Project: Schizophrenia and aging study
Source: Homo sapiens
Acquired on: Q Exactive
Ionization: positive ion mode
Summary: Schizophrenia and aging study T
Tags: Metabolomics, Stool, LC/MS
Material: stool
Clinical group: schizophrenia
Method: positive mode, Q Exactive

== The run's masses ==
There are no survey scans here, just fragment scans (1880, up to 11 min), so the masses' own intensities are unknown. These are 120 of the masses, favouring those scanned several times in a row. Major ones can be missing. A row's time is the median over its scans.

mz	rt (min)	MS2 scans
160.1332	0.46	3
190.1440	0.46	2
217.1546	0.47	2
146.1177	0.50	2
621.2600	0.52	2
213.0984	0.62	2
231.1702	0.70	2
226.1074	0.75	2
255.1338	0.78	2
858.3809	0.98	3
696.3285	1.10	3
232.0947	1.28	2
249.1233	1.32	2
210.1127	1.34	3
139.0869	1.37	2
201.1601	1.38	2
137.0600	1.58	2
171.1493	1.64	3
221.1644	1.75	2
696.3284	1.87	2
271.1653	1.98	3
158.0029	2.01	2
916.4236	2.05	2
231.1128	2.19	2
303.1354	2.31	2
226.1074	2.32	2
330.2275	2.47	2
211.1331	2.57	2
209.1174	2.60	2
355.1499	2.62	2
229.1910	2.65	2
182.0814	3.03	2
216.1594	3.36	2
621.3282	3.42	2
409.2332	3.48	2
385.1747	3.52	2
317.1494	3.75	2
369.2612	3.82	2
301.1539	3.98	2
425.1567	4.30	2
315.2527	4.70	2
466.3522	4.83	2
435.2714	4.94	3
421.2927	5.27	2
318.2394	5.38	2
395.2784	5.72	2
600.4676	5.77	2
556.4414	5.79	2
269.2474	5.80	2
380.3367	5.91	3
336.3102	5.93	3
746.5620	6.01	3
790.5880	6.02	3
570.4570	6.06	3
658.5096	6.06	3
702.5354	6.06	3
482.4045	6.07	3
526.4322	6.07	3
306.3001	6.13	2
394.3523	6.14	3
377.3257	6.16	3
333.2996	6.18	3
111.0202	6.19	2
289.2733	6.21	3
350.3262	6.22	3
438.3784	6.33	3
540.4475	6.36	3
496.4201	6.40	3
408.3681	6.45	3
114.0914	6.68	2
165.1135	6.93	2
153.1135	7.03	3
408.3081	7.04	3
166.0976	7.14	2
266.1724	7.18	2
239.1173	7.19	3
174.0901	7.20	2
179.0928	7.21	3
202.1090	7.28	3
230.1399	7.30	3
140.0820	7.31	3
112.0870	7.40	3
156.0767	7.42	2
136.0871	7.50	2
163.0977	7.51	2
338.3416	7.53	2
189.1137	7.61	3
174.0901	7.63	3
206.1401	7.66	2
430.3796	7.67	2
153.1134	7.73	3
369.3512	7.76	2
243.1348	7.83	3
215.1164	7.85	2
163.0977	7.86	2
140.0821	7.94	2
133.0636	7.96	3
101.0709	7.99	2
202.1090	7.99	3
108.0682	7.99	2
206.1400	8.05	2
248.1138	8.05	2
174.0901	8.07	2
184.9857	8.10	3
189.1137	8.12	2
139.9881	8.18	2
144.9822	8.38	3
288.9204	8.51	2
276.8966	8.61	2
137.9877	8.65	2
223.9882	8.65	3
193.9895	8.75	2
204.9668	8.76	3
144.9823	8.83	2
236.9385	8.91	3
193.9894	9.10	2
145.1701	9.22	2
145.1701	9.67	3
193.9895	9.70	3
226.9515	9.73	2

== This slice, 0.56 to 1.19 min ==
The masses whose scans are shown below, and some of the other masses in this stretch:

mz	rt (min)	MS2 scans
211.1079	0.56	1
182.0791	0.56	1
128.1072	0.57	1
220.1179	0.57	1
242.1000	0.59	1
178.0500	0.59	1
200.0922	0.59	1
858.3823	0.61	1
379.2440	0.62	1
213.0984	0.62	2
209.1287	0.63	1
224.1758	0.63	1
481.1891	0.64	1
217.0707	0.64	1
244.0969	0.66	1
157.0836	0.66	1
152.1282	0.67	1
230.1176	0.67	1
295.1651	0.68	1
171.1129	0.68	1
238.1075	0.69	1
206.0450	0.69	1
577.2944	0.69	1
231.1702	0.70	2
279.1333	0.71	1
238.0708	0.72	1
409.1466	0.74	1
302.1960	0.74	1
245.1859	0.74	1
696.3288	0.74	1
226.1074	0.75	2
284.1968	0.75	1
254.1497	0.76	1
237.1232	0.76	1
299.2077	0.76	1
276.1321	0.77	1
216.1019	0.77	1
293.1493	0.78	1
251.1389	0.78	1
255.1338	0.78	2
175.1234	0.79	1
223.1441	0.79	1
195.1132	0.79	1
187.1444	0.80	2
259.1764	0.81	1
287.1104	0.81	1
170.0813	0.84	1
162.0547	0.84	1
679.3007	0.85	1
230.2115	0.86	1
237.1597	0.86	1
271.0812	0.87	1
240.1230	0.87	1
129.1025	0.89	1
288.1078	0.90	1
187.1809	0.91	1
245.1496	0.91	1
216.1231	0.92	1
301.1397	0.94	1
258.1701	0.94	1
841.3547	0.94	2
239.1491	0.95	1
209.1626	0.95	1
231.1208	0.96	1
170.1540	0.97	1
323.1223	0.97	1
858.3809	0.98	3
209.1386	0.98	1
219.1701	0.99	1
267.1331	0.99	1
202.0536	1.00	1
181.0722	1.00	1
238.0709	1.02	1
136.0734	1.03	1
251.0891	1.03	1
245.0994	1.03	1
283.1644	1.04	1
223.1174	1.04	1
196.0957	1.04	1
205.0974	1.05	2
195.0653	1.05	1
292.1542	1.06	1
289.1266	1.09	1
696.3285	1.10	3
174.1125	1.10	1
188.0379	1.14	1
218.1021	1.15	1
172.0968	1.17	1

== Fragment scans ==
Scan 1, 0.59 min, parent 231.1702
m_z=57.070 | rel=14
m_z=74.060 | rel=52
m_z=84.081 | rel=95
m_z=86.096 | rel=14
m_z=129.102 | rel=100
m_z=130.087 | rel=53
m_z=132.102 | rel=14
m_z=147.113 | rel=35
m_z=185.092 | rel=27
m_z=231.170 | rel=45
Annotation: C11H23N2O3+; most likely C11H22N2O3 as [M+H]+. No structure assigned. Estimated probability 0.97. Likely class: Carboxylic acids and derivatives.
Possible structures for C11H22N2O3 [M+H]+ (probability):
- 6-amino-2-(3-methylbutanoylamino)hexanoic acid, CC(C)CC(=O)NC(CCCCN)C(=O)O (0.11)
- none of these (0.89)
Annotated peaks:
- 57.070 C4H9+ (C7H14N2O3 lost)
- 74.060 C3H8NO+ (C8H15NO2 lost)
- 84.081 C5H10N+ (C6H13NO3 lost)
- 86.096 C5H12N+ (C6H11NO3 lost)
- 129.102 C6H13N2O+ (C5H10O2 lost)
- 130.087 C6H12NO2+ (C5H11NO lost)
- 132.102 C6H14NO2+ (C5H9NO lost)
- 147.113 C6H15N2O2+ (C5H8O lost)
- 231.170 C11H23N2O3+ (precursor)

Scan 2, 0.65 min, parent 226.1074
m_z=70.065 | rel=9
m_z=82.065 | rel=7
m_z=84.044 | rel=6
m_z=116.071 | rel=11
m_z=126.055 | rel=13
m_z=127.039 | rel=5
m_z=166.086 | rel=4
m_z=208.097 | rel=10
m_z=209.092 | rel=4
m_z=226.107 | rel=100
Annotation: C11H16NO4+; most likely C11H15NO4 as [M+H]+. No structure assigned. Estimated probability 0.75.
Annotated peaks:
- 70.065 C4H8N+ (C7H8O4 lost)
- 82.065 C5H8N+ (C6H8O4 lost)
- 84.044 C4H6NO+ (C7H10O3 lost)
- 116.071 C5H10NO2+ (C6H6O2 lost)
- 126.055 C6H8NO2+ (C5H8O2 lost)
- 127.039 C6H7O3+ (C5H9NO lost)
- 166.086 C9H12NO2+ (C2H4O2 lost)
- 208.097 C11H14NO3+ (H2O lost)
- 226.107 C11H16NO4+ (precursor)

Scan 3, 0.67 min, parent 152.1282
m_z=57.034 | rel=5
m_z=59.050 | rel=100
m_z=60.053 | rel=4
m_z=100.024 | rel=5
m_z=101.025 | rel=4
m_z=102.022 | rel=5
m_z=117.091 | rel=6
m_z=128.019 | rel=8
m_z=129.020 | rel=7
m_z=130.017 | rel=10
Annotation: C6H18NO3+; most likely C6H14O3 as [M+NH4]+. No structure assigned. Estimated probability 0.97. Likely class: Organooxygen compounds.
Possible structures for C6H14O3 [M+NH4]+ (probability):
- poly(propylene glycol) macromolecule, CC(O)COC(C)CO (0.12)
- 1,1'-oxydi-2-propanol, CC(O)COCC(C)O (0.07)
- none of these (0.81)
Annotated peaks:
- 57.034 C3H5O+
- 59.050 C3H7O+
- 117.091 C6H13O2+ (H2O + NH3 lost)

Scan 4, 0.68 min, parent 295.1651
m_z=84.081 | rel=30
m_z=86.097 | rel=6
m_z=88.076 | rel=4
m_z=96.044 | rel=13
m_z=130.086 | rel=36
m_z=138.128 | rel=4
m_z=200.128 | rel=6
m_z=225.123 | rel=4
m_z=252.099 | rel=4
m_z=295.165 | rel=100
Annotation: The ion is C15H23N2O4+. Estimated probability 0.92. Likely class: Carboxylic acids and derivatives.
Annotated peaks:
- 84.081 C5H10N+
- 86.097 C5H12N+
- 88.076 C4H10NO+
- 96.044 C5H6NO+ (C10H17NO3 lost)
- 130.086 C6H12NO2+ (C9H11NO2 lost)
- 138.128 C9H16N+ (C6H7NO4 lost)
- 200.128 C10H18NO3+ (C5H5NO lost)
- 225.123 C11H17N2O3+ (C4H6O lost)
- 295.165 C15H23N2O4+ (precursor)

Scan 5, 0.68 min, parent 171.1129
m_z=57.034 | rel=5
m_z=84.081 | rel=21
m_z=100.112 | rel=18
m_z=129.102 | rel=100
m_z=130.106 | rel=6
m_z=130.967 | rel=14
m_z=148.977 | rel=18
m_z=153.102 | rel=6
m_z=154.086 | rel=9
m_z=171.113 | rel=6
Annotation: The ion is C8H15N2O2+. Estimated probability 1.00.
Annotated peaks:
- 57.034 C3H5O+ (C5H10N2O lost)
- 84.081 C5H10N+ (C3H5NO2 lost)
- 100.112 C6H14N+ (C2HNO2 lost)
- 129.102 C6H13N2O+ (C2H2O lost)
- 153.102 C8H13N2O+ (H2O lost)
- 154.086 C8H12NO2+ (NH3 lost)
- 171.113 C8H15N2O2+ (precursor)

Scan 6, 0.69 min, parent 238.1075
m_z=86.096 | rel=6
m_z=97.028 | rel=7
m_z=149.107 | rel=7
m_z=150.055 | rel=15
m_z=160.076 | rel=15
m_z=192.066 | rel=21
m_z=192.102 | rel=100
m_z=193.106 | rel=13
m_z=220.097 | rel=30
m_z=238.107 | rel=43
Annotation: C12H16NO4+; most likely C12H15NO4 as [M+H]+. No structure assigned. Estimated probability 0.93. Likely class: Carboxylic acids and derivatives.
Annotated peaks:
- 86.096 C5H12N+ (C7H4O4 lost)
- 97.028 C5H5O2+ (C7H11NO2 lost)
- 150.055 C8H8NO2+ (C4H8O2 lost)
- 160.076 C10H10NO+ (C2H6O3 lost)
- 192.066 C10H10NO3+ (C2H6O lost)
- 192.102 C11H14NO2+ (CH2O2 lost)
- 220.097 C12H14NO3+ (H2O lost)
- 238.107 C12H16NO4+ (precursor)

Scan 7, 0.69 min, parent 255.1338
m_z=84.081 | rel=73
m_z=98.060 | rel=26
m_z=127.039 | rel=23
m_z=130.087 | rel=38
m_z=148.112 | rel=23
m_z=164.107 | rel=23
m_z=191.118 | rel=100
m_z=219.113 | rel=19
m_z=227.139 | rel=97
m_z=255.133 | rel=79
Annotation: The ion is C12H19N2O4+. Estimated probability 0.96. Likely class: Carboxylic acids and derivatives.
Annotated peaks:
- 84.081 C5H10N+ (C7H9NO4 lost)
- 98.060 C5H8NO+ (C7H11NO3 lost)
- 127.039 C6H7O3+ (C6H12N2O lost)
- 130.087 C6H12NO2+ (C6H7NO2 lost)
- 148.112 C10H14N+ (C2H5NO4 lost)
- 164.107 C10H14NO+ (C2H5NO3 lost)
- 191.118 C11H15N2O+ (CH2O2 + H2O lost)
- 219.113 C12H15N2O2+ (2 H2O lost)
- 227.139 C11H19N2O3+ (CO lost)
- 255.133 C12H19N2O4+ (precursor)

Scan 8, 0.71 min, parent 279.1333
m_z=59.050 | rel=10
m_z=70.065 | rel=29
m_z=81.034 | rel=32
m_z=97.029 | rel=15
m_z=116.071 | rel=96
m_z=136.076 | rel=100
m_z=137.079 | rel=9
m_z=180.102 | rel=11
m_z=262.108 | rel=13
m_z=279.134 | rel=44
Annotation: C14H18N2O4, [M+H]+: tyrosyl-proline or an isomer (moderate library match). NC(Cc1ccc(O)cc1)C(=O)N1CCCC1C(=O)O. Compound class: Organic acids and derivatives > Carboxylic acids and derivatives.
Annotated peaks:
- 70.065 C4H8N+
- 116.071 C5H10NO2+ (C9H9NO2 lost)
- 136.076 C8H10NO+ (C6H9NO3 lost)
- 262.108 C14H16NO4+ (NH3 lost)
- 279.134 C14H19N2O4+ (precursor)

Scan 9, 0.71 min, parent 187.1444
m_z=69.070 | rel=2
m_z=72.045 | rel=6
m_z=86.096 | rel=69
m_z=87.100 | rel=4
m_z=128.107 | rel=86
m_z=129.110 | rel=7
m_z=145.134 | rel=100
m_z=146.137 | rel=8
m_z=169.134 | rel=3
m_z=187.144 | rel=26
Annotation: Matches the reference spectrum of N-(5-acetamidopentyl)acetamide. Formula C9H18N2O2, ion [M+H]+, structure CC(=O)NCCCCCNC(C)=O. No standard was run, so an isomer is possible.
Annotated peaks:
- 69.070 C5H9+ (C4H10N2O2 lost)
- 72.045 C3H6NO+ (C6H13NO lost)
- 86.096 C5H12N+ (C4H7NO2 lost)
- 128.107 C7H14NO+ (piece *CCCCCNC(C)=O)
- 145.134 C7H17N2O+ (C2H2O lost)
- 169.134 C9H17N2O+ (H2O lost)
- 187.144 C9H19N2O2+ (precursor)

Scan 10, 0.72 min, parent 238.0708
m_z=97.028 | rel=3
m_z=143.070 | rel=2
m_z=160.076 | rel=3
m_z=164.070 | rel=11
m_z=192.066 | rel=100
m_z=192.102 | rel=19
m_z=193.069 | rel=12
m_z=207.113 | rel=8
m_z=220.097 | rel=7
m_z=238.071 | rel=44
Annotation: C11H12NO5+; most likely C11H11NO5 as [M+H]+. No structure assigned. Estimated probability 0.95.
Annotated peaks:
- 164.070 C9H10NO2+ (C2H2O3 lost)
- 192.066 C10H10NO3+ (CH2O2 lost)
- 238.071 C11H12NO5+ (precursor)

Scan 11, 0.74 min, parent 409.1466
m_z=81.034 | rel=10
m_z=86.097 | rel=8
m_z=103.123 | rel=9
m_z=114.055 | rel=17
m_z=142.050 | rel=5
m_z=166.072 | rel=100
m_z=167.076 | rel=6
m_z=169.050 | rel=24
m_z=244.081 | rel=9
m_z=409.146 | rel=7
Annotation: Fragments with one fitting formula: 169.050 C8H9O4+, 166.072 C6H8N5O+, 142.050 C6H8NO3+, 114.055 C5H8NO2+, 103.123 C5H15N2+, 86.097 C5H12N+, 81.034 C5H5O+. Tentative formulas, best first: C16H21N6O7+, score 0.21.

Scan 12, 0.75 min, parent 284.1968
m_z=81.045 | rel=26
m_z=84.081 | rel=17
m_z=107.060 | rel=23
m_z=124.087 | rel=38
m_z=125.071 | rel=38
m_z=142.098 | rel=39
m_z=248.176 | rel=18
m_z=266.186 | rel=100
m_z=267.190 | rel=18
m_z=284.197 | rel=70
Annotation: C14H26N3O3+; most likely C14H25N3O3 as [M+H]+. No structure assigned. Estimated probability 0.95.
Possible structures for C14H25N3O3 [M+H]+ (probability):
- CCCCCC(O)CC(=O)NC(CO)Cc1cnc[nH]1 (in silico) (0.07)
- CCC(O)CCCCC(=O)NC(CO)Cc1cnc[nH]1 (in silico) (0.03)
- O=C(CCCCCCCO)NC(CO)Cc1cnc[nH]1 (in silico) (0.03)
- none of these (0.87)
Annotated peaks:
- 81.045 C4H5N2+
- 84.081 C5H10N+
- 107.060 C6H7N2+ (C8H19NO3 lost)
- 124.087 C6H10N3+ (C8H16O3 lost)
- 125.071 C6H9N2O+ (C8H17NO2 lost)
- 142.098 C6H12N3O+ (C8H14O2 lost)
- 248.176 C14H22N3O+ (2 H2O lost)
- 266.186 C14H24N3O2+ (H2O lost)
- 284.197 C14H26N3O3+ (precursor)

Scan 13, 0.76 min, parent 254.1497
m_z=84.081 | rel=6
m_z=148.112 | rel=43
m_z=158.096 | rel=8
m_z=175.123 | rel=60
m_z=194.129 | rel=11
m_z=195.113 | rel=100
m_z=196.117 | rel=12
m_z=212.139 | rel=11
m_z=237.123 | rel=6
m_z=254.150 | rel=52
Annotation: Best ion formula, uncertain: C12H20N3O3+. Estimated probability 0.72.
Annotated peaks:
- 84.081 C5H10N+ (C7H10N2O3 lost)
- 148.112 C10H14N+ (C2H6N2O3 lost)
- 158.096 C11H12N+
- 175.123 C11H15N2+ (CH5NO3 lost)
- 194.129 C10H16N3O+ (C2H4O2 lost)
- 195.113 C10H15N2O2+ (C2H5NO lost)
- 212.139 C10H18N3O2+ (C2H2O lost)
- 237.123 C12H17N2O3+ (NH3 lost)
- 254.150 C12H20N3O3+ (precursor)

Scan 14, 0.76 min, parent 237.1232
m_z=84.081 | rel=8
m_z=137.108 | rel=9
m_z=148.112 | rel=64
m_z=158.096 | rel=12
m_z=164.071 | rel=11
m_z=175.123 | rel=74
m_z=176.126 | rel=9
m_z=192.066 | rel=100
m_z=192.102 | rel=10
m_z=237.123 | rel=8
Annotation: The ion is C12H17N2O3+. Estimated probability 0.98.
Possible structures for C12H18N2O4 [M+H-H2O]+ (probability):
- pyrraline, NC(CCCCn1c(C=O)ccc1CO)C(=O)O (0.15)
- none of these (0.85)
Annotated peaks:
- 84.081 C5H10N+ (C7H7NO3 lost)
- 137.108 C8H13N2+ (C4H4O3 lost)
- 148.112 C10H14N+ (C2H3NO3 lost)
- 158.096 C11H12N+ (CH5NO3 lost)
- 164.071 C9H10NO2+ (C3H7NO lost)
- 175.123 C11H15N2+ (CH2O3 lost)
- 192.066 C10H10NO3+ (C2H7N lost)
- 192.102 C11H14NO2+ (CH3NO lost)
- 237.123 C12H17N2O3+ (precursor)

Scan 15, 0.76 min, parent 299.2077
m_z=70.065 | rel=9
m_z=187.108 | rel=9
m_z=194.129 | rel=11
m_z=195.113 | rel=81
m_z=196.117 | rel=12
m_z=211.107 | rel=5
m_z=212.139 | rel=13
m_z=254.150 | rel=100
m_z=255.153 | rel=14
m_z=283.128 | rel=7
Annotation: Best ion formula, uncertain: C14H27N4O3+. Estimated probability 0.70.
Annotated peaks:
- 70.065 C4H8N+
- 187.108 C8H15N2O3+ (C6H12N2 lost)
- 194.129 C10H16N3O+ (C4H11NO2 lost)
- 195.113 C10H15N2O2+ (C4H12N2O lost)
- 211.107 C10H15N2O3+ (C4H12N2 lost)
- 212.139 C10H18N3O2+ (C4H9NO lost)
- 254.150 C12H20N3O3+ (C2H7N lost)

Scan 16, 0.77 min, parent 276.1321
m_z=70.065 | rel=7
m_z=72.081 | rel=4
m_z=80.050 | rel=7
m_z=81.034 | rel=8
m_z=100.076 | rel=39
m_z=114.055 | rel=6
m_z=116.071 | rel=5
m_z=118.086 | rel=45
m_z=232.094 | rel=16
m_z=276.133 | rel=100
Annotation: Best ion formula, uncertain: C12H19N3NaO3+. This ion alone may not settle the call. Estimated probability 0.71.
Annotated peaks:
- 70.065 C4H8N+
- 72.081 C4H10N+
- 80.050 C5H6N+ (C7H13N2NaO3 lost)
- 81.034 C5H5O+ (C7H14N3NaO2 lost)
- 100.076 C5H10NO+ (C7H9N2NaO2 lost)
- 114.055 C5H8NO2+ (C7H11N2NaO lost)
- 116.071 C5H10NO2+ (C7H9N2NaO lost)
- 118.086 C5H12NO2+ (C7H7N2NaO lost)
- 232.094 C11H15NNaO3+ (CH4N2 lost)
- 276.133 C12H19N3NaO3+ (precursor)

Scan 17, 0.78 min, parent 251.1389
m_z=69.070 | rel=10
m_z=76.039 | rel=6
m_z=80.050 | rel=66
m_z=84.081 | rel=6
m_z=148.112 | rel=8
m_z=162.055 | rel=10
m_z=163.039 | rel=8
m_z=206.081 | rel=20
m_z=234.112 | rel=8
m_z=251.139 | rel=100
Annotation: The ion is C13H19N2O3+. Estimated probability 0.93.
Annotated peaks:
- 69.070 C5H9+ (C8H10N2O3 lost)
- 76.039 C2H6NO2+ (C11H13NO lost)
- 80.050 C5H6N+ (C8H13NO3 lost)
- 84.081 C5H10N+ (C8H9NO3 lost)
- 148.112 C10H14N+ (C3H5NO3 lost)
- 162.055 C9H8NO2+ (C4H11NO lost)
- 163.039 C9H7O3+ (C4H12N2 lost)
- 206.081 C11H12NO3+ (C2H7N lost)
- 234.112 C13H16NO3+ (NH3 lost)
- 251.139 C13H19N2O3+ (precursor)

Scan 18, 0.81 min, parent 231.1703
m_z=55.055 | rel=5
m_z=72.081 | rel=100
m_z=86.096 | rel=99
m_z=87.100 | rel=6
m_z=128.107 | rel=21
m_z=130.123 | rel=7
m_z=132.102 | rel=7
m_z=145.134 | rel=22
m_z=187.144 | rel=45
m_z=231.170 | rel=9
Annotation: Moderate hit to ValylIsoleucine, CCC(C)C(NC(=O)C(N)C(C)C)C(=O)O; C11H22N2O3 as [M+H]+. The formula is firmer than the structure. Belongs to Organic acids and derivatives / Carboxylic acids and derivatives.
Annotated peaks:
- 55.055 C4H7+ (C7H16N2O3 lost)
- 72.081 C4H10N+ (C7H13NO3 lost)
- 86.096 C5H12N+ (C6H11NO3 lost)
- 132.102 C6H14NO2+ (C5H9NO lost)
- 231.170 C11H23N2O3+ (precursor)

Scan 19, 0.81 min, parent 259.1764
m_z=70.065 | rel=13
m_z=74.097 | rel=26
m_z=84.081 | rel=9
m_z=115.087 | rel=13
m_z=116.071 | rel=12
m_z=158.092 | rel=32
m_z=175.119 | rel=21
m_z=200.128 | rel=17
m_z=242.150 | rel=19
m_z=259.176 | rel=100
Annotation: C11H23N4O3+; most likely C11H22N4O3 as [M+H]+. No structure assigned. Estimated probability 0.89. Likely class: Carboxylic acids and derivatives.
Annotated peaks:
- 70.065 C4H8N+ (C7H15N3O3 lost)
- 74.097 C4H12N+ (C7H11N3O3 lost)
- 84.081 C5H10N+ (C6H13N3O3 lost)
- 115.087 C5H11N2O+ (C6H12N2O2 lost)
- 116.071 C5H10NO2+ (C6H13N3O lost)
- 158.092 C6H12N3O2+ (C5H11NO lost)
- 175.119 C6H15N4O2+ (C5H8O lost)
- 200.128 C10H18NO3+ (CH5N3 lost)
- 242.150 C11H20N3O3+ (NH3 lost)
- 259.176 C11H23N4O3+ (precursor)

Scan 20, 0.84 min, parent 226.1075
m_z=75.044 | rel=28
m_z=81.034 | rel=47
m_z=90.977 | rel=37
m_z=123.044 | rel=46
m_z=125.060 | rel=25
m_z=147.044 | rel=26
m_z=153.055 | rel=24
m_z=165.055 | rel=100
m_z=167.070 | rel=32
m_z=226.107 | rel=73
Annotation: C11H16NO4+; most likely C11H15NO4 as [M+H]+. No structure assigned. Estimated probability 0.83.
Possible structures (probability):
- O=C(O)C(Cc1ccc(O)cc1)NCCO as [M+H]+ (in silico) (0.09)
- 2-(1,3-dioxolan-2-ylmethoxy)benzaldehyde, O=Cc1ccccc1OCC1OCCO1 as [M+NH4]+ (0.05)
- 2-(1-hydroxyethylamino)-3-(4-hydroxyphenyl)propanoic acid, CC(O)NC(Cc1ccc(O)cc1)C(=O)O as [M+H]+ (0.04)
- 2-aminoethyl 3-(3,4-dihydroxyphenyl)propanoate, NCCOC(=O)CCc1ccc(O)c(O)c1 as [M+H]+ (0.03)
- none of these (0.79)
Annotated peaks:
- 75.044 C3H7O2+ (C8H9NO2 lost)
- 81.034 C5H5O+ (C6H11NO3 lost)
- 123.044 C7H7O2+ (C4H9NO2 lost)
- 125.060 C7H9O2+ (C4H7NO2 lost)
- 147.044 C9H7O2+
- 153.055 C8H9O3+ (C3H7NO lost)
- 165.055 C9H9O3+ (C2H7NO lost)
- 167.070 C9H11O3+ (C2H5NO lost)
- 226.107 C11H16NO4+ (precursor)

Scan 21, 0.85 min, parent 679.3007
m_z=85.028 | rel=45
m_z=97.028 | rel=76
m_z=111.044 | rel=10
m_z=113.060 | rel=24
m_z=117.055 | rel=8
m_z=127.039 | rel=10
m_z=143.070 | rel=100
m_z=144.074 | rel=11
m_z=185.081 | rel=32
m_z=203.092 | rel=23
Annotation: Best ion formula, uncertain: C27H51O19+. This ion alone may not settle the call. Estimated probability 0.76.
Annotated peaks:
- 85.028 C4H5O2+
- 97.028 C5H5O2+
- 111.044 C6H7O2+
- 113.060 C6H9O2+
- 117.055 C5H9O3+
- 127.039 C6H7O3+
- 143.070 C7H11O3+
- 185.081 C9H13O4+
- 203.092 C9H15O5+

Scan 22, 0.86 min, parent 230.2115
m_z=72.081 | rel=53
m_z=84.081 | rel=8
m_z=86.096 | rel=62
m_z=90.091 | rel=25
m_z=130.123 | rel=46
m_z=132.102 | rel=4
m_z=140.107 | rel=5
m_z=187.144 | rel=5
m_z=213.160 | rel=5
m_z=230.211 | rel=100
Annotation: C13H28NO2+; most likely C13H27NO2 as [M+H]+. No structure assigned. Estimated probability 0.91.
Possible structures for C13H27NO2 [M+H]+ (probability):
- 1-(2-hydroxybutyl)-2,2,6,6-tetramethylpiperidin-4-ol, CCC(O)CN1C(C)(C)CC(O)CC1(C)C (0.06)
- CC(C)(O)CN1C(C)(C)CC(O)CC1(C)C (0.04)
- none of these (0.90)
Annotated peaks:
- 72.081 C4H10N+ (C9H18O2 lost)
- 84.081 C5H10N+ (C8H18O2 lost)
- 86.096 C5H12N+ (C8H16O2 lost)
- 90.091 C4H12NO+ (C9H16O lost)
- 130.123 C7H16NO+ (C6H12O lost)
- 132.102 C6H14NO2+ (C7H14 lost)
- 230.211 C13H28NO2+ (precursor)

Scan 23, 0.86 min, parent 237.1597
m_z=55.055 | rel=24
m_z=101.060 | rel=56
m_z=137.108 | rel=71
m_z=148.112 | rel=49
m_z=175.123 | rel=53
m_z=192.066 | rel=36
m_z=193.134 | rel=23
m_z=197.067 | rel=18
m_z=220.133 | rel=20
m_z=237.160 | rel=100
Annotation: Best ion formula, uncertain: C13H21N2O2+. Estimated probability 0.75.
Annotated peaks:
- 55.055 C4H7+ (C9H14N2O2 lost)
- 101.060 C5H9O2+ (C8H12N2 lost)
- 137.108 C8H13N2+ (C5H8O2 lost)
- 148.112 C10H14N+ (C3H7NO2 lost)
- 175.123 C11H15N2+ (C2H6O2 lost)
- 193.134 C11H17N2O+ (C2H4O lost)
- 220.133 C13H18NO2+ (NH3 lost)
- 237.160 C13H21N2O2+ (precursor)

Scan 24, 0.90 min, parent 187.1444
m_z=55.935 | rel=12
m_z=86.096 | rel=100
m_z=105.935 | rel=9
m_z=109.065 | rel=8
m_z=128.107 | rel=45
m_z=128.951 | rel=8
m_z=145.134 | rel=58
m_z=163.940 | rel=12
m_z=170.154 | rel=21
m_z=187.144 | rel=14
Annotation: [M+H]+ of C9H18N2O2. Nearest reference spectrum N-(5-acetamidopentyl)acetamide, CC(=O)NCCCCCNC(C)=O; the fit is partial, so an isomer is as likely.
Annotated peaks:
- 86.096 C5H12N+ (C4H7NO2 lost)
- 128.107 C7H14NO+ (C2H5NO lost)
- 145.134 C7H17N2O+ (C2H2O lost)
- 187.144 C9H19N2O2+ (precursor)

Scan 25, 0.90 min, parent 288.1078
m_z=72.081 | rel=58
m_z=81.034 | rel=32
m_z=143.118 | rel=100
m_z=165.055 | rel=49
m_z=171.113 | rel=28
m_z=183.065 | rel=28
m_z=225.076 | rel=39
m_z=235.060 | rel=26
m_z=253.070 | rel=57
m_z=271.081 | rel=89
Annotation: The ion is C12H18NO7+. Estimated probability 0.99.
Annotated peaks:
- 81.034 C5H5O+
- 165.055 C9H9O3+ (C3H9NO4 lost)
- 183.065 C9H11O4+ (C3H7NO3 lost)
- 225.076 C11H13O5+ (CH5NO2 lost)
- 235.060 C12H11O5+ (2 H2O + NH3 lost)
- 253.070 C12H13O6+ (H2O + NH3 lost)
- 271.081 C12H15O7+ (NH3 lost)

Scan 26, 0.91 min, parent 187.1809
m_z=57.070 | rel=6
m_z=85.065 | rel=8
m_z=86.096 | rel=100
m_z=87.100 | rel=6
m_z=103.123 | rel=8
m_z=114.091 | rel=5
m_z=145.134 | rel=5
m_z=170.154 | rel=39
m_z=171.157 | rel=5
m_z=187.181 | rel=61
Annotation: C10H23N2O+; most likely C10H22N2O as [M+H]+. No structure assigned. Estimated probability 0.98. Likely class: Carboximidic acids and derivatives.
Annotated peaks:
- 57.070 C4H9+ (C6H14N2O lost)
- 85.065 C5H9O+ (C5H14N2 lost)
- 86.096 C5H12N+ (C5H11NO lost)
- 103.123 C5H15N2+ (C5H8O lost)
- 114.091 C6H12NO+ (C4H11N lost)
- 145.134 C7H17N2O+ (C3H6 lost)
- 170.154 C10H20NO+ (NH3 lost)
- 187.181 C10H23N2O+ (precursor)

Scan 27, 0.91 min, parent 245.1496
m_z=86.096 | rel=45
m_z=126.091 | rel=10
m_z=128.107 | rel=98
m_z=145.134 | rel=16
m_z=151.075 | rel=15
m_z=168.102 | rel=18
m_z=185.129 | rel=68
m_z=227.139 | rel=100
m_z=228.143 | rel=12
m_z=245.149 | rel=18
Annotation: C11H21N2O4+; most likely C11H20N2O4 as [M+H]+. No structure assigned. Estimated probability 0.97. Likely class: Fatty Acyls.
Possible structures for C11H20N2O4 [M+H]+ (probability):
- CC(=O)NCCCCCNC(=O)CCC(=O)O (in silico) (0.22)
- none of these (0.78)
Annotated peaks:
- 86.096 C5H12N+ (C6H9NO4 lost)
- 126.091 C7H12NO+ (C4H9NO3 lost)
- 128.107 C7H14NO+ (C4H7NO3 lost)
- 145.134 C7H17N2O+ (C4H4O3 lost)
- 151.075 C9H11O2+
- 168.102 C9H14NO2+ (C2H7NO2 lost)
- 185.129 C9H17N2O2+ (C2H4O2 lost)
- 227.139 C11H19N2O3+ (H2O lost)
- 245.149 C11H21N2O4+ (precursor)

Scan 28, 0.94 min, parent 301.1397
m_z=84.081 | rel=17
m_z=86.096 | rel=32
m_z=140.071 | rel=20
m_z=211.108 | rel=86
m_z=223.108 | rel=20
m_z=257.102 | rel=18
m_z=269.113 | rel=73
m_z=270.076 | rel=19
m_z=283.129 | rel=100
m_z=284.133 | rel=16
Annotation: C13H21N2O6+; most likely C13H20N2O6 as [M+H]+. No structure assigned. Estimated probability 0.76.
Annotated peaks:
- 84.081 C5H10N+
- 86.096 C5H12N+
- 140.071 C7H10NO2+ (C6H11NO4 lost)
- 211.108 C10H15N2O3+ (C3H6O3 lost)
- 223.108 C11H15N2O3+ (C2H6O3 lost)
- 257.102 C12H17O6+ (CH4N2 lost)
- 269.113 C12H17N2O5+ (CH4O lost)
- 283.129 C13H19N2O5+ (H2O lost)

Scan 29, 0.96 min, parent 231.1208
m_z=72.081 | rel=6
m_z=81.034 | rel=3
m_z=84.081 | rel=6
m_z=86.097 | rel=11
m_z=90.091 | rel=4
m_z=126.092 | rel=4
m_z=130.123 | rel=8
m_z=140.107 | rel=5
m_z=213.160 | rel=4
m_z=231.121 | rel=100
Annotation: Best ion formula, uncertain: C14H16NO2+. What was isolated is the M+1 isotope of that ion.

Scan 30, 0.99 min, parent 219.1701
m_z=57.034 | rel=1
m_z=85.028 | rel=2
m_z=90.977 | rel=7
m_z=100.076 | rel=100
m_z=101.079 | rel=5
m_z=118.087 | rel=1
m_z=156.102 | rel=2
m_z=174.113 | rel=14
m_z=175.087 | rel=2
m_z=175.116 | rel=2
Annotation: The ion is C10H23N2O3+. Estimated probability 0.99.
Annotated peaks:
- 100.076 C5H10NO+ (C5H13NO2 lost)
- 174.113 C8H16NO3+ (C2H7N lost)

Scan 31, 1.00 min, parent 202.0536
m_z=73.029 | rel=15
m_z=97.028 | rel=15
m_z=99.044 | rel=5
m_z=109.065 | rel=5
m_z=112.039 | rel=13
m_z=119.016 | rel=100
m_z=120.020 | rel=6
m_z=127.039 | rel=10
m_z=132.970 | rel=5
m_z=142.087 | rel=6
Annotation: Tentative formulas, best first: C8H12NO3S+, score 0.54. The first would be C8H11NO3S as [M+H]+. Under C8H12NO3S+: fragments: 142.087 C7H12NO2+, 127.039 C6H7O3+, 119.016 C4H7O2S+, 112.039 C5H6NO2+, 109.065 C7H9O+, 99.044 C5H7O2+, 97.028 C5H5O2+, 73.029 C3H5O2+.

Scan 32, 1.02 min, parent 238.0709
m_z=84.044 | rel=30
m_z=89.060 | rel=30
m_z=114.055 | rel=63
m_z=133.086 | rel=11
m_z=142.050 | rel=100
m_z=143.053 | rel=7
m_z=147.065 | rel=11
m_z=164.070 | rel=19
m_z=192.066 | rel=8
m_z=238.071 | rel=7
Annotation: The ion is C11H12NO5+. Estimated probability 1.00. Likely class: Carboxylic acids and derivatives.
Annotated peaks:
- 84.044 C4H6NO+ (C7H6O4 lost)
- 114.055 C5H8NO2+ (C6H4O3 lost)
- 142.050 C6H8NO3+ (C5H4O2 lost)
- 164.070 C9H10NO2+ (C2H2O3 lost)
- 192.066 C10H10NO3+ (CH2O2 lost)
- 238.071 C11H12NO5+ (precursor)

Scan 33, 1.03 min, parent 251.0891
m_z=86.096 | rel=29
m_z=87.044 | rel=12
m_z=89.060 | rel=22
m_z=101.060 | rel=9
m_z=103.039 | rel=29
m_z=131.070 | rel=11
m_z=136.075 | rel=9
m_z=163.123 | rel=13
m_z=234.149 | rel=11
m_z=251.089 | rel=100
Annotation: Fragments with one fitting formula: 131.070 C6H11O3+, 103.039 C4H7O3+, 101.060 C5H9O2+, 89.060 C4H9O2+, 87.044 C4H7O2+, 86.096 C5H12N+. Commonly read as 89.060 (polyethylene glycol unit), 86.096 (leucine or isoleucine immonium), though other structures fit.

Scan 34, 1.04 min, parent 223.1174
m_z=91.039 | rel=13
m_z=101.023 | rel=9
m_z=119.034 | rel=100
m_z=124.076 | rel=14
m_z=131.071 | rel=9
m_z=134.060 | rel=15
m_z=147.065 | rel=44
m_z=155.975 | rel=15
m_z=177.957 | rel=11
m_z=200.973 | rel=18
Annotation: C9H19O6+; most likely C9H18O6 as [M+H]+. No structure assigned. Estimated probability 0.93.
Annotated peaks:
- 91.039 C3H7O3+ (C6H12O3 lost)
- 101.023 C4H5O3+
- 119.034 C4H7O4+ (C5H12O2 lost)
- 131.071 C6H11O3+ (C3H8O3 lost)
- 147.065 C6H11O4+ (C3H8O2 lost)

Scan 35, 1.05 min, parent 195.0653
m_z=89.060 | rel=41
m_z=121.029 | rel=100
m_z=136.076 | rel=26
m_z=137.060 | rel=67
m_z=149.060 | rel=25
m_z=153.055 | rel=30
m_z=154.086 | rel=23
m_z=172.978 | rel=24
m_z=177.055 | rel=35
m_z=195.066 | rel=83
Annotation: C10H11O4+; most likely C10H10O4 as [M+H]+. No structure assigned. Estimated probability 0.95.
Annotated peaks:
- 121.029 C7H5O2+ (C3H6O2 lost)
- 137.060 C8H9O2+ (C2H2O2 lost)
- 149.060 C9H9O2+ (CH2O2 lost)
- 153.055 C8H9O3+ (C2H2O lost)
- 177.055 C10H9O3+ (H2O lost)
- 195.066 C10H11O4+ (precursor)

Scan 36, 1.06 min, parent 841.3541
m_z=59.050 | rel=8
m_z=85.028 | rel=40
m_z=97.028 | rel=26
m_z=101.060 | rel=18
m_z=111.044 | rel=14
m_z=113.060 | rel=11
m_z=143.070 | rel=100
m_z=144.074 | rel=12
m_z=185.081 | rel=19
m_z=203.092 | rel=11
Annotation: Fragments with one fitting formula: 143.070 C7H11O3+, 113.060 C6H9O2+, 111.044 C6H7O2+, 101.060 C5H9O2+, 97.028 C5H5O2+, 85.028 C4H5O2+, 59.050 C3H7O+.

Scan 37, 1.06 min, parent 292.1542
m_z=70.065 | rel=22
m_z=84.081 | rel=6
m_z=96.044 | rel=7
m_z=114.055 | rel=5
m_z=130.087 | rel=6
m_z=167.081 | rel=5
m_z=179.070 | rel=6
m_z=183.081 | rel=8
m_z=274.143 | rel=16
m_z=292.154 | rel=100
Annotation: The ion is C16H22NO4+. Estimated probability 0.99.
Possible structures for C16H21NO4 [M+H]+ (probability):
- COc1cc(C(=O)OC2CC3CCC(C2)N3C)ccc1O (0.19)
- none of these (0.81)
Annotated peaks:
- 70.065 C4H8N+
- 84.081 C5H10N+
- 96.044 C5H6NO+ (C11H16O3 lost)
- 114.055 C5H8NO2+ (C11H14O2 lost)
- 130.087 C6H12NO2+ (C10H10O2 lost)
- 179.070 C10H11O3+ (C6H11NO lost)
- 183.081 C13H11O+
- 274.143 C16H20NO3+ (H2O lost)
- 292.154 C16H22NO4+ (precursor)

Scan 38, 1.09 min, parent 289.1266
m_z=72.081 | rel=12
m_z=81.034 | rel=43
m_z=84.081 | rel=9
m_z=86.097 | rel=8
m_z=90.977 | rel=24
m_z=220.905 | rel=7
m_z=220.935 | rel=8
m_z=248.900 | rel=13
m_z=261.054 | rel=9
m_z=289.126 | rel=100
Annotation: Fragments with one fitting formula: 86.097 C5H12N+, 84.081 C5H10N+, 81.034 C5H5O+, 72.081 C4H10N+. Commonly read as 86.097 (leucine or isoleucine immonium), 84.081 (lysine or pipecolate immonium), though other structures fit.

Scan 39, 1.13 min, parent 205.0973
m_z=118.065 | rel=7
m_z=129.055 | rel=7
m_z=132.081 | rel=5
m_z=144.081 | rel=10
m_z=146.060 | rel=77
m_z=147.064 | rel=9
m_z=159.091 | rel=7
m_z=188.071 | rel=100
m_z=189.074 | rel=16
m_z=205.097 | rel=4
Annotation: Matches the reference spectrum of Tryptophan. Formula C11H12N2O2, ion [M+H]+, structure C(=O)(O)C(N)Cc1c[nH]c2ccccc12. The spectrum does not separate it from O=C(O)CNCc1c[nH]c2ccccc12. Class: Indoles and derivatives.
Annotated peaks:
- 118.065 C8H8N+ (C3H5NO2 lost)
- 132.081 C9H10N+ (C2H3NO2 lost)
- 144.081 C10H10N+ (CH3NO2 lost)
- 146.060 C9H8NO+ (C2H5NO lost)
- 159.091 C10H11N2+ (CH2O2 lost)
- 188.071 C11H10NO2+ (NH3 lost)
- 205.097 C11H13N2O2+ (precursor)

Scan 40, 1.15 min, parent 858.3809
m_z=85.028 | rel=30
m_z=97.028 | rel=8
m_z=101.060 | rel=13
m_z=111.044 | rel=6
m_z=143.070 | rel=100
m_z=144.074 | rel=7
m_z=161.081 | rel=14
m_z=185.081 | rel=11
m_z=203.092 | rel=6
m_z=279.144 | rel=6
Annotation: Best ion formula, uncertain: C33H64NO24+. Estimated probability 0.58.
Annotated peaks:
- 85.028 C4H5O2+
- 97.028 C5H5O2+
- 101.060 C5H9O2+
- 111.044 C6H7O2+
- 143.070 C7H11O3+
- 161.081 C7H13O4+
- 185.081 C9H13O4+
- 203.092 C9H15O5+
- 279.144 C12H23O7+

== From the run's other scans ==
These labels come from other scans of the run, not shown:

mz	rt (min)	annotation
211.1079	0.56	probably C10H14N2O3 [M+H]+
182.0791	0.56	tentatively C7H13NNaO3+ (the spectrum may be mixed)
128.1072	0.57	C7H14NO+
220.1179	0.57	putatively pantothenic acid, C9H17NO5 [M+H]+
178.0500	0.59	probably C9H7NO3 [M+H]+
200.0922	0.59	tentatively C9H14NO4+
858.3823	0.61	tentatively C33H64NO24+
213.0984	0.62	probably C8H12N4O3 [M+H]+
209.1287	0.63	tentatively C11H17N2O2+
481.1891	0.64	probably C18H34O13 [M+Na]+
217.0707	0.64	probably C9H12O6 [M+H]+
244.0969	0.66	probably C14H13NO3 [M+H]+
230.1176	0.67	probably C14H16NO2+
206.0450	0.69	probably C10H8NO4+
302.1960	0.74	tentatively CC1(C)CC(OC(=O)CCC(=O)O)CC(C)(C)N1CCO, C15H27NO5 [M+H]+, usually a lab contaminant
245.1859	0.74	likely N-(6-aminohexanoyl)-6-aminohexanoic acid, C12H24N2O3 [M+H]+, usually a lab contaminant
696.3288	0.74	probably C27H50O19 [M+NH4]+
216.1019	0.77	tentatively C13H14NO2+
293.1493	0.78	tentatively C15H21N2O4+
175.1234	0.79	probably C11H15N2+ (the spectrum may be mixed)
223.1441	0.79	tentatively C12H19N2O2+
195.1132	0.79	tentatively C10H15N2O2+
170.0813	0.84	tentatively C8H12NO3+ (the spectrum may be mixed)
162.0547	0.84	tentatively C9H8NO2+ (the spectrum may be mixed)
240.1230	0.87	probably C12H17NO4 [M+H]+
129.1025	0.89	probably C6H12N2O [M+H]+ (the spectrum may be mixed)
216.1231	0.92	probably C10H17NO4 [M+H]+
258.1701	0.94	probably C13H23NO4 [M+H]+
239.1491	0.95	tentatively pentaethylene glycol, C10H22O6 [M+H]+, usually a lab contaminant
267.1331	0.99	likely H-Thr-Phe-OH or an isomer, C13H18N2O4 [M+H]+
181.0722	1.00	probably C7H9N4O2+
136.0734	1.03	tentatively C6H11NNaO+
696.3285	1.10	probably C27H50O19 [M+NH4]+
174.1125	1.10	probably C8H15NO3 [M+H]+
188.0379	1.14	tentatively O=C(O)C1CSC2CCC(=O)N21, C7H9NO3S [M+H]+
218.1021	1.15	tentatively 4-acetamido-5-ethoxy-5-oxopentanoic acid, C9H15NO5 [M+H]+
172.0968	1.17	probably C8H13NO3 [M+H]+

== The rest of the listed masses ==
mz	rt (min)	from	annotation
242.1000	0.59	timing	probably [M+Na]+ of the molecule that gives 220.1179 (putatively pantothenic acid)
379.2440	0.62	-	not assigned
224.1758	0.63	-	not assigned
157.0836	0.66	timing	probably [M+Na]+ of the molecule that gives 152.1282 (C6H14O3)
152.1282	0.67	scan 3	probably C6H14O3 [M+NH4]+
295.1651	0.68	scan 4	C15H23N2O4+
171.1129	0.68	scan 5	C8H15N2O2+
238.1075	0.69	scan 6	probably C12H15NO4 [M+H]+
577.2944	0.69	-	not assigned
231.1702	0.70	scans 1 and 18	tentatively ValylIsoleucine or an isomer, C11H22N2O3 [M+H]+
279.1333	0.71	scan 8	tentatively tyrosyl-proline or an isomer, C14H18N2O4 [M+H]+
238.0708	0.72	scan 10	probably C11H11NO5 [M+H]+
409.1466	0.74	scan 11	not assigned
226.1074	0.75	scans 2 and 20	probably C11H15NO4 [M+H]+
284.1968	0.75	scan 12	probably C14H25N3O3 [M+H]+
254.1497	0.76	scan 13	tentatively C12H20N3O3+
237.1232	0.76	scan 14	C12H17N2O3+
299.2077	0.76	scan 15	tentatively C14H27N4O3+
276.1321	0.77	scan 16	tentatively C12H19N3NaO3+
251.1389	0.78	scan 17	C13H19N2O3+
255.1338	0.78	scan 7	C12H19N2O4+
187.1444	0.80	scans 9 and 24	putatively N-(5-acetamidopentyl)acetamide, C9H18N2O2 [M+H]+
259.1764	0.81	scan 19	probably C11H22N4O3 [M+H]+
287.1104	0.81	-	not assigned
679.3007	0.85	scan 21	tentatively C27H51O19+
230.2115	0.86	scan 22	probably C13H27NO2 [M+H]+
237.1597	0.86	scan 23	tentatively C13H21N2O2+
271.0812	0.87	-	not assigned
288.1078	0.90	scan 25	C12H18NO7+
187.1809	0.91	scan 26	probably C10H22N2O [M+H]+
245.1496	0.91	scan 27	probably C11H20N2O4 [M+H]+
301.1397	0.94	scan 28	probably C13H20N2O6 [M+H]+
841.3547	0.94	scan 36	not assigned
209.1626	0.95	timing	probably [M+Na]+ of the molecule that gives 187.1809 (C10H22N2O)
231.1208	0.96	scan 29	perhaps an isotope peak of C14H16NO2+
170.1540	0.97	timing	probably [M+H-NH3]+ of the molecule that gives 187.1809 (C10H22N2O)
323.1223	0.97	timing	probably [M+Na]+ of the molecule that gives 301.1397 (C13H20N2O6)
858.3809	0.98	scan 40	tentatively C33H64NO24+
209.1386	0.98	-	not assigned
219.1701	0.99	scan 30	C10H23N2O3+
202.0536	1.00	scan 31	not assigned
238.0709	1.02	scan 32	C11H12NO5+
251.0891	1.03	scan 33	not assigned
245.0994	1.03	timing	probably [M+Na]+ of the molecule that gives 223.1174 (C9H18O6)
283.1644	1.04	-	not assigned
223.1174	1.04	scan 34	probably C9H18O6 [M+H]+
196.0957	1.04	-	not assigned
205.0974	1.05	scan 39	putatively Tryptophan or an isomer, C11H12N2O2 [M+H]+
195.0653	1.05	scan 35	probably C10H10O4 [M+H]+
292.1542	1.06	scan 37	C16H22NO4+
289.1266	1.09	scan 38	not assigned

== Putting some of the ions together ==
- At 0.57 min, 2 masses probably come from one molecule, putatively pantothenic acid (C9H17NO5): 220.1179 [M+H]+ and 242.1000 [M+Na]+.
- At 0.67 min, 2 masses probably come from one molecule, C6H14O3: 152.1282 [M+NH4]+ and 157.0836 [M+Na]+.
- At 0.91 min, 3 masses probably come from one molecule, C10H22N2O: 187.1809 [M+H]+, 209.1626 [M+Na]+ and 170.1540 [M+H-NH3]+.
- At 0.94 min, 2 masses probably come from one molecule, C13H20N2O6: 301.1397 [M+H]+ and 323.1223 [M+Na]+.
- At 1.04 min, 2 masses probably come from one molecule, C9H18O6: 223.1174 [M+H]+ and 245.0994 [M+Na]+.